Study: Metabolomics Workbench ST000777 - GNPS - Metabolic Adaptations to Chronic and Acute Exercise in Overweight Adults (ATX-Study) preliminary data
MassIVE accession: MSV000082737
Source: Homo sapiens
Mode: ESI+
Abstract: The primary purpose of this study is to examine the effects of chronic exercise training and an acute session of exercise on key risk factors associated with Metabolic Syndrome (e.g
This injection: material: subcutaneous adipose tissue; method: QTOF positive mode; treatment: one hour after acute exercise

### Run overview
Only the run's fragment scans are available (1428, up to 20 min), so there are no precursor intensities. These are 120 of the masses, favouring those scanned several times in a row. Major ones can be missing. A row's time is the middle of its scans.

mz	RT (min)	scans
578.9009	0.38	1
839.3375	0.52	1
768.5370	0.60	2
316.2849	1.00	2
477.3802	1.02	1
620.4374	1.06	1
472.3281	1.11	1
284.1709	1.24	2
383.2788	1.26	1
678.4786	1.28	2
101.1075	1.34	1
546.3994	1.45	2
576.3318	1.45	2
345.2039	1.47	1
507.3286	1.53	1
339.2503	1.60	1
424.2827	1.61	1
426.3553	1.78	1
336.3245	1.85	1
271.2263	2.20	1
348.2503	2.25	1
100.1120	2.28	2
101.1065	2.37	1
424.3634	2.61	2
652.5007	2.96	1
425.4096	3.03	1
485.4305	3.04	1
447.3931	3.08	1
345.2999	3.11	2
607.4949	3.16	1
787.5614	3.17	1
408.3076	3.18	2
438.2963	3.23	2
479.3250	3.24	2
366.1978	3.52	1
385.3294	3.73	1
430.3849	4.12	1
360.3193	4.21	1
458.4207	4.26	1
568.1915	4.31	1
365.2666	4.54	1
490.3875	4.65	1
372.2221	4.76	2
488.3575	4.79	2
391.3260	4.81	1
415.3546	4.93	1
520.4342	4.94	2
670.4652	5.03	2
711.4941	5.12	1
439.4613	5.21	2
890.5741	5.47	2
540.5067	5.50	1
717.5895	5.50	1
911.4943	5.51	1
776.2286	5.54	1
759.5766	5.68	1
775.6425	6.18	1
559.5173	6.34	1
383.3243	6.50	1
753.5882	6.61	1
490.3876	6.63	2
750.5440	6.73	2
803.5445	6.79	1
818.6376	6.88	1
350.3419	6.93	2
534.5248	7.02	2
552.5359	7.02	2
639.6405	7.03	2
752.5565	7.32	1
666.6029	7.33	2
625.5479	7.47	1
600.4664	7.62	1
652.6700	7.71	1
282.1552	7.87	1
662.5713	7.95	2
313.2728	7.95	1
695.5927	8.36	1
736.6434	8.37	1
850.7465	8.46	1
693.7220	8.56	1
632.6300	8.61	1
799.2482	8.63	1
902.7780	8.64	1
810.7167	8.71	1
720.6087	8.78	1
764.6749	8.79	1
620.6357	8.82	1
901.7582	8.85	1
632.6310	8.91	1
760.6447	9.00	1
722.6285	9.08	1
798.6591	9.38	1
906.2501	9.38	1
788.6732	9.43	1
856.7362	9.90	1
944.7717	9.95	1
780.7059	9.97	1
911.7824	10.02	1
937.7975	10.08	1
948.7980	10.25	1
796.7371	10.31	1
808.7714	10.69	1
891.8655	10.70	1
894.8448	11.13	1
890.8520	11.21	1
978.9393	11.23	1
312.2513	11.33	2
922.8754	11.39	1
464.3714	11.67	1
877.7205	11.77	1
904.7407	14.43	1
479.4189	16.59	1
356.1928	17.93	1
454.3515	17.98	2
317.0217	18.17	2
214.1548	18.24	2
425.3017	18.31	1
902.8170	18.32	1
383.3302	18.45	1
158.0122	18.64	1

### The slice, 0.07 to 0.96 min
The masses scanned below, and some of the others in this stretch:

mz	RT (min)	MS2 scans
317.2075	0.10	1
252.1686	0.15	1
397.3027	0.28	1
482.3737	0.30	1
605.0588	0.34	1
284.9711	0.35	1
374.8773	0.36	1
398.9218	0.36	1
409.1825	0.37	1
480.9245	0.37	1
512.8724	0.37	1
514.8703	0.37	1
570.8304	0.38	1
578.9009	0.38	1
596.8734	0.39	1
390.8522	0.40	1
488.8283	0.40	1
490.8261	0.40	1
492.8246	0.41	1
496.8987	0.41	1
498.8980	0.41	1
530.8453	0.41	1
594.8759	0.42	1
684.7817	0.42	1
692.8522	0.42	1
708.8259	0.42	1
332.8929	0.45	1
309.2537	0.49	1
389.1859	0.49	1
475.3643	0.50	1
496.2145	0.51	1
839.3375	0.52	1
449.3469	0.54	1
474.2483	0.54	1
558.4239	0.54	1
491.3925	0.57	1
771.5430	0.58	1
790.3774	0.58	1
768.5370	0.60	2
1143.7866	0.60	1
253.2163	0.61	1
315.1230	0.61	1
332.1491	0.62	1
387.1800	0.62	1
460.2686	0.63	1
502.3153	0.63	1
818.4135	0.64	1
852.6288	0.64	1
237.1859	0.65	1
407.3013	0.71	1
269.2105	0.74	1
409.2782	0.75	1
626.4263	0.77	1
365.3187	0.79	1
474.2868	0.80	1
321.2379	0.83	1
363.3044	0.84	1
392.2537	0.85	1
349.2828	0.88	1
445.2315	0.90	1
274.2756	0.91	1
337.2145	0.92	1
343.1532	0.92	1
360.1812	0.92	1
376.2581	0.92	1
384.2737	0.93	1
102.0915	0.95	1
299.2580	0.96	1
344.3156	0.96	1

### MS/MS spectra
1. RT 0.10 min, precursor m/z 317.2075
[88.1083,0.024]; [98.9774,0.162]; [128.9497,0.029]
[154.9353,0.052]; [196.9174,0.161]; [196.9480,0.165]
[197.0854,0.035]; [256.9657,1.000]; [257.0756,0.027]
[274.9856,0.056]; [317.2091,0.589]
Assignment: Composition C18H30NaO3+; not identified further. This ion alone may not settle the call. Much of the strong signal is not assigned to this ion.

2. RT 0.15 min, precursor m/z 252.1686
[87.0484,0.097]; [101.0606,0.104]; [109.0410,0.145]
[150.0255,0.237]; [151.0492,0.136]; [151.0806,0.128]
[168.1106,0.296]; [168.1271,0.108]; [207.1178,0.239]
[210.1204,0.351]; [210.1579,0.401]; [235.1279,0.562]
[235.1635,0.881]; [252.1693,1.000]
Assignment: Precursor loses C2H2O to 210.1579. Low-mass fragments fit 101.0606 C5H9O2+.

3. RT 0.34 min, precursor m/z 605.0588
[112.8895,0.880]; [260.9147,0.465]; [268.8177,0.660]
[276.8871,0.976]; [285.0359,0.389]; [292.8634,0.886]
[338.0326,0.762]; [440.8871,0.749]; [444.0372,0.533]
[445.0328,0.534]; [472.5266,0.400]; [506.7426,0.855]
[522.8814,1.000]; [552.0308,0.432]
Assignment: Likely inorganic or metal-containing ion. Estimated probability 0.80.

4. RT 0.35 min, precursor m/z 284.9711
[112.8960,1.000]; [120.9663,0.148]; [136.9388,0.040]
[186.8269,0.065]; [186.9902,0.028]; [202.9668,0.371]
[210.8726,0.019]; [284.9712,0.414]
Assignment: Likely inorganic or metal-containing ion. Estimated probability 0.80.

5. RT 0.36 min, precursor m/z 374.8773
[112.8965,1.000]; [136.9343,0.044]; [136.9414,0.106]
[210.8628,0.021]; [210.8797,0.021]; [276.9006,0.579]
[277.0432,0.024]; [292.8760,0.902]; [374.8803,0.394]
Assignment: Likely inorganic or metal-containing ion. Estimated probability 0.80.

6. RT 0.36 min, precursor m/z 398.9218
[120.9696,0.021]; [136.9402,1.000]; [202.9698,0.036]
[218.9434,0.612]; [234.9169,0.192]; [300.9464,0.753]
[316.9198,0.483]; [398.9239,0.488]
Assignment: Likely inorganic or metal-containing ion. Estimated probability 0.80.

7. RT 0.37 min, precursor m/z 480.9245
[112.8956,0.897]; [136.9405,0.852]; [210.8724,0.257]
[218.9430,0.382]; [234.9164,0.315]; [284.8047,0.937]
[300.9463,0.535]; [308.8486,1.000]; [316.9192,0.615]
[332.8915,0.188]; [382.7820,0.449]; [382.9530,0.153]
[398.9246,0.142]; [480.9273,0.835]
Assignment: Likely inorganic or metal-containing ion. Estimated probability 0.80.

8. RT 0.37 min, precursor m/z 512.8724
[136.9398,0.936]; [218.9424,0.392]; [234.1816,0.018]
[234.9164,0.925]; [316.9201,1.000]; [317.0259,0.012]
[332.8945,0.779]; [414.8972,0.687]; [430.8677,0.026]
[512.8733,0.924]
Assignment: Likely inorganic or metal-containing ion. Estimated probability 0.80.

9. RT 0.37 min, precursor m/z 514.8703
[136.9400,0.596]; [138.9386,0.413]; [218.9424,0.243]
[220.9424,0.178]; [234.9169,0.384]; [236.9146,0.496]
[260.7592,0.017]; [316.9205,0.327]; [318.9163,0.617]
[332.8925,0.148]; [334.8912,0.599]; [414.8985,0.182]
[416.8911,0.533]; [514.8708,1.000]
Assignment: Likely inorganic or metal-containing ion. Estimated probability 0.80.

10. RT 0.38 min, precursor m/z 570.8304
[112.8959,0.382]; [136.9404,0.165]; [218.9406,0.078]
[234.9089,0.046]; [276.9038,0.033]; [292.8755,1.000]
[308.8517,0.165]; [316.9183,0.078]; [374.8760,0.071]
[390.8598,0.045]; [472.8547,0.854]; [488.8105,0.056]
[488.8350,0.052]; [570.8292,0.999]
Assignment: Likely inorganic or metal-containing ion. Estimated probability 0.80.

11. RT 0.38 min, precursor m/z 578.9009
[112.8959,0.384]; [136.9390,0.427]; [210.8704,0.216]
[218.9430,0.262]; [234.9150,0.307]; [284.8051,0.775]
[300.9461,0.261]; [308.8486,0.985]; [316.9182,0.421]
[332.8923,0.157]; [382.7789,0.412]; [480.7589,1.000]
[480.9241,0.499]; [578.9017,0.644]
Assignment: Likely inorganic or metal-containing ion. Estimated probability 0.80.

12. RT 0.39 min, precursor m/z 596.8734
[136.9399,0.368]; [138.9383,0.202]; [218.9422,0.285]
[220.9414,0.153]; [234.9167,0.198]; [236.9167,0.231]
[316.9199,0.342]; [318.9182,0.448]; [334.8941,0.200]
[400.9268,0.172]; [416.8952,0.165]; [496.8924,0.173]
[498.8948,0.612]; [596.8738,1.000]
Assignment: Likely inorganic or metal-containing ion. Estimated probability 0.80.

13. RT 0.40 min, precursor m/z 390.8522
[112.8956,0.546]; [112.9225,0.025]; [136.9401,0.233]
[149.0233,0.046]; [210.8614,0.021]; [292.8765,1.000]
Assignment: Likely inorganic or metal-containing ion. Estimated probability 0.80.

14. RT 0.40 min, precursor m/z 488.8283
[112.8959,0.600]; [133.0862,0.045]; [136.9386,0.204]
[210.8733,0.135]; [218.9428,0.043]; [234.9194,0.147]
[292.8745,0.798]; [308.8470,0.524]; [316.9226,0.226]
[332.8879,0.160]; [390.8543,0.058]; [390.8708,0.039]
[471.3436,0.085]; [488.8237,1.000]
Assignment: Likely inorganic or metal-containing ion. Estimated probability 0.80.

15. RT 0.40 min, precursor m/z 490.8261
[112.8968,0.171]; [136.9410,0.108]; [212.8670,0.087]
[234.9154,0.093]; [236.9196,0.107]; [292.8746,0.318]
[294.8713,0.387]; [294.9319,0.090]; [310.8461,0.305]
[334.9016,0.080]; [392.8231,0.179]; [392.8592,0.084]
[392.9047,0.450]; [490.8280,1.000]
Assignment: Likely inorganic or metal-containing ion. Estimated probability 0.80.

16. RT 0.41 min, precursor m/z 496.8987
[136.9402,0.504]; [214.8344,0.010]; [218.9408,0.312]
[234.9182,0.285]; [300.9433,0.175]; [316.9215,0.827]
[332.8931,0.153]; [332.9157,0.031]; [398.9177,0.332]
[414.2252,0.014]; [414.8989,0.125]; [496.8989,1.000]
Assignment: Likely inorganic or metal-containing ion. Estimated probability 0.80.

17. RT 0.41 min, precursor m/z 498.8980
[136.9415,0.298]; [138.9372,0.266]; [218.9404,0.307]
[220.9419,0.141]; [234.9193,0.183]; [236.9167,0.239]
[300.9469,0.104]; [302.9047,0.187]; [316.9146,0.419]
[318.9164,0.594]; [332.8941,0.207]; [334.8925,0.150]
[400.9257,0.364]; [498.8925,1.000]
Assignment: Likely salt cluster ion. Estimated probability 0.80.

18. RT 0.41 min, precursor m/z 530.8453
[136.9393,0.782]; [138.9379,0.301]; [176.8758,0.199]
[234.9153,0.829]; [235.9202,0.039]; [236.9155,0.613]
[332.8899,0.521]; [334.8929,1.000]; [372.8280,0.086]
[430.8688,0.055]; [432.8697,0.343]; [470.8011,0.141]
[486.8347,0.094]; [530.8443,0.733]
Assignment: Likely inorganic or metal-containing ion. Estimated probability 0.80.

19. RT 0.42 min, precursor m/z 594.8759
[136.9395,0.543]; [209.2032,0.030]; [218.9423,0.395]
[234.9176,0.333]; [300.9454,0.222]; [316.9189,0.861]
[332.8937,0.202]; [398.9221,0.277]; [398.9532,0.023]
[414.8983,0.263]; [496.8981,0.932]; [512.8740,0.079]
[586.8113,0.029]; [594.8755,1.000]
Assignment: Likely inorganic or metal-containing ion. Estimated probability 0.80.

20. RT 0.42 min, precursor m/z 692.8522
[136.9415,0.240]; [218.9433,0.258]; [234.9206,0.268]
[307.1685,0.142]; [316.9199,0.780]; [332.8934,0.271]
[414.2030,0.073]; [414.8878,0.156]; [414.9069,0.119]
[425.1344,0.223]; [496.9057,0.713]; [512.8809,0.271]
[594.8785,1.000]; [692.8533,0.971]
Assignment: Likely inorganic or metal-containing ion. Estimated probability 0.80.

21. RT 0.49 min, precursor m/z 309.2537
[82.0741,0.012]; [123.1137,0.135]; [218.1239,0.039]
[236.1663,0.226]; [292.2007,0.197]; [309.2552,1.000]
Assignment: Ion formula probably C18H33N2O2+. A better scan would help confirm this.

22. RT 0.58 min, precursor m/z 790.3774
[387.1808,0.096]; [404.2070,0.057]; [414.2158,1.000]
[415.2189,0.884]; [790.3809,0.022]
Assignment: Ion formula probably C44H56NO12+. This ion alone may not settle the call.

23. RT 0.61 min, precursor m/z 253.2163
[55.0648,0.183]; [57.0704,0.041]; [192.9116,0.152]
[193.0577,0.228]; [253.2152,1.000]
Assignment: Ion formula probably C16H29O2+. This ion alone may not settle the call.

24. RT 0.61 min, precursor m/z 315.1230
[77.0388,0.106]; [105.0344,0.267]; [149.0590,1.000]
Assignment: [M+H]+ of C18H18O5, probably Diethylene glycol dibenzoate, O=C(OCCOCCOC(=O)c1ccccc1)c1ccccc1. Estimated probability 0.89. Likely class: Benzene and substituted derivatives.
Chance of each structure for C18H18O5 [M+H]+: Diethylene glycol dibenzoate, O=C(OCCOCCOC(=O)c1ccccc1)c1ccccc1: 89%; other: 11%
Fragment ions: 77.0388 C6H5+ phenyl; 105.0344 C7H5O+ benzoyl; 149.0590 C9H9O2+ (piece *CCOC(=O)c1ccccc1)

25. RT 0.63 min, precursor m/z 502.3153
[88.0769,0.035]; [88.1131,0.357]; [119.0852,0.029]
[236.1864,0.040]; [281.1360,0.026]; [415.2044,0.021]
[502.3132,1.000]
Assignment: Low-mass fragments fit 119.0852 C9H11+, 88.1131 C5H14N+.

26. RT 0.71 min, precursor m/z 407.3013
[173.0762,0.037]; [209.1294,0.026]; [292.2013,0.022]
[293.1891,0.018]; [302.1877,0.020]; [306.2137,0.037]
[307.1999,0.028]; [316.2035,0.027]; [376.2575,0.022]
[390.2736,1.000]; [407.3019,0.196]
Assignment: Ion C22H39N4O3+, likely [M+NH4]+ of C22H35N3O3; structure open. Estimated probability 0.76.
Fragment ions: 390.2736 C22H36N3O3+; 407.3019 precursor

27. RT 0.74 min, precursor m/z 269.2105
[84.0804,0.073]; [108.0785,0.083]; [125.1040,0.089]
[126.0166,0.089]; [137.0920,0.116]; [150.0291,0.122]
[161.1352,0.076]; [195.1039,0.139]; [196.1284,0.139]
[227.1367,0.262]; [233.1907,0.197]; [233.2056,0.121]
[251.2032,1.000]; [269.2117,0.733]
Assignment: Composition C16H29O3+; not identified further.

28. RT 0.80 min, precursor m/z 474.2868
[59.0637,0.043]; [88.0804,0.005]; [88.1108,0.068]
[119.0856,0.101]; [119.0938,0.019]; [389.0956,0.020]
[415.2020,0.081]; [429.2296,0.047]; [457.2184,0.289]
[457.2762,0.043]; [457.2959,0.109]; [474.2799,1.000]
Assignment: Precursor loses C2H7N to 429.2296. Low-mass fragments fit 119.0856 C9H11+.

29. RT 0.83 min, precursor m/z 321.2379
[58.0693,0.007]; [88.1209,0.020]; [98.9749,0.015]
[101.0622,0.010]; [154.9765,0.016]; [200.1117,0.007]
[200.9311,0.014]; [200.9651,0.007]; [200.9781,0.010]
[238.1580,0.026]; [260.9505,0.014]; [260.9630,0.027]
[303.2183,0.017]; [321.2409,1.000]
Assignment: Ion formula probably C18H34NaO3+. This ion alone may not settle the call.

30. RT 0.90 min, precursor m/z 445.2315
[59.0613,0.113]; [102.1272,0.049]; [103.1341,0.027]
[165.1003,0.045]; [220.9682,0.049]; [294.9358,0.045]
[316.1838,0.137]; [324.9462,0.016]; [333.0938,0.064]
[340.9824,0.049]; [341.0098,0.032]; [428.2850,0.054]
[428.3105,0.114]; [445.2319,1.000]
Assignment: Low-mass fragments fit 102.1272 C6H16N+, 59.0613 C2H7N2+.

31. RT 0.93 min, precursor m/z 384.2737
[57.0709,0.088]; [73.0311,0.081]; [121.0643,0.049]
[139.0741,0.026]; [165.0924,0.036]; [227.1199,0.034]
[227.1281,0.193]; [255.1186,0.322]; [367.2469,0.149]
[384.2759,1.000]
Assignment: Ion formula probably C21H38NO5+. A better scan would help confirm this. Estimated probability 0.75.
Fragment ions: 57.0709 C4H9+; 121.0643 C8H9O+; 227.1281 C12H19O4+; 367.2469 C21H35O5+; 384.2759 precursor

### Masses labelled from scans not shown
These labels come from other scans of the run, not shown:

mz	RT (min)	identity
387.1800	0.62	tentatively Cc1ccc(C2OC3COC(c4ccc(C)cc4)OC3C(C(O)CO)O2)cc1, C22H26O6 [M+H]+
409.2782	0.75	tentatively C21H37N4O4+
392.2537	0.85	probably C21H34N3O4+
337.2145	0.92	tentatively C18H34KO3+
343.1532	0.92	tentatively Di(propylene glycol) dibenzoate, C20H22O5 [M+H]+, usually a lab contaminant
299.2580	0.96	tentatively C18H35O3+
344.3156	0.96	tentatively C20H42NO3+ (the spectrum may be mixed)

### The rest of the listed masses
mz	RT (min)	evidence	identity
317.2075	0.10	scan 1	probably C18H30NaO3+ (the spectrum may be mixed)
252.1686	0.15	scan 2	unknown
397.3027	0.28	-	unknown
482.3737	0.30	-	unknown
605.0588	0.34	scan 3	probably an inorganic or metal-containing ion
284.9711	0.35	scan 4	probably an inorganic or metal-containing ion
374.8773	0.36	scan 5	probably an inorganic or metal-containing ion
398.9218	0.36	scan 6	probably an inorganic or metal-containing ion
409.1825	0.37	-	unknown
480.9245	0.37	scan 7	probably an inorganic or metal-containing ion
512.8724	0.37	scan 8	probably an inorganic or metal-containing ion
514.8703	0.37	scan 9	probably an inorganic or metal-containing ion
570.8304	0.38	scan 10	probably an inorganic or metal-containing ion
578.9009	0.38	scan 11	probably an inorganic or metal-containing ion
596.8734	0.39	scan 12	probably an inorganic or metal-containing ion
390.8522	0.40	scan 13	probably an inorganic or metal-containing ion
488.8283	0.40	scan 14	probably an inorganic or metal-containing ion
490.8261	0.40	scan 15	probably an inorganic or metal-containing ion
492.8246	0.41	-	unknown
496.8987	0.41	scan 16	probably an inorganic or metal-containing ion
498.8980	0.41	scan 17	probably a salt cluster ion
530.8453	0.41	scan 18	probably an inorganic or metal-containing ion
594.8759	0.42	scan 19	probably an inorganic or metal-containing ion
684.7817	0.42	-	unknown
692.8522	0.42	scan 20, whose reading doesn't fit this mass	unknown
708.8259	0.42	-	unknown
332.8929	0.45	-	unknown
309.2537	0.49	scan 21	tentatively C18H33N2O2+
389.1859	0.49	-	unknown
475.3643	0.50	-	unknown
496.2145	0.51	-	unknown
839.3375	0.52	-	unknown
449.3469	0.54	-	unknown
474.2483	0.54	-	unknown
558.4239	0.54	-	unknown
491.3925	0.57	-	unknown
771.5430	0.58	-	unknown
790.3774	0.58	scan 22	tentatively C44H56NO12+
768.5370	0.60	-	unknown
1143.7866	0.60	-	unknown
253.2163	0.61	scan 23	tentatively C16H29O2+
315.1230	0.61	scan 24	likely Diethylene glycol dibenzoate, C18H18O5 [M+H]+, usually a lab contaminant
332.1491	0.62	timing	probably [M+NH4]+ of the molecule that gives 315.1230 (likely Diethylene glycol dibenzoate), usually a lab contaminant
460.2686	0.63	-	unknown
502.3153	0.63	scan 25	unknown
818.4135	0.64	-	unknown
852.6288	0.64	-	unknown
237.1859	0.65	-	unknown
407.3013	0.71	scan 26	probably C22H35N3O3 [M+NH4]+
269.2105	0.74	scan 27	probably C16H29O3+
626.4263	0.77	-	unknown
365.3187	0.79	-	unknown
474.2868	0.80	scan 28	unknown
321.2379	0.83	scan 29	tentatively C18H34NaO3+
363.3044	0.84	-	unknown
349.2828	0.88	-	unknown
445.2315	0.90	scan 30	unknown
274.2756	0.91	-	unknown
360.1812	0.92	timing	probably [M+NH4]+ of the molecule that gives 343.1532 (tentatively Di(propylene glycol) dibenzoate), usually a lab contaminant
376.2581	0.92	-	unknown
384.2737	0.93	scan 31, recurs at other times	tentatively C21H38NO5+ (perhaps background, or a peak's tail)
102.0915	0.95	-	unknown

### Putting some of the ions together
- At 0.61 min, 2 masses probably come from one molecule, likely Diethylene glycol dibenzoate (C18H18O5), usually a lab contaminant: 315.1230 [M+H]+ and 332.1491 [M+NH4]+.
- At 0.92 min, 2 masses probably come from one molecule, tentatively Di(propylene glycol) dibenzoate (C20H22O5), usually a lab contaminant: 343.1532 [M+H]+ and 360.1812 [M+NH4]+.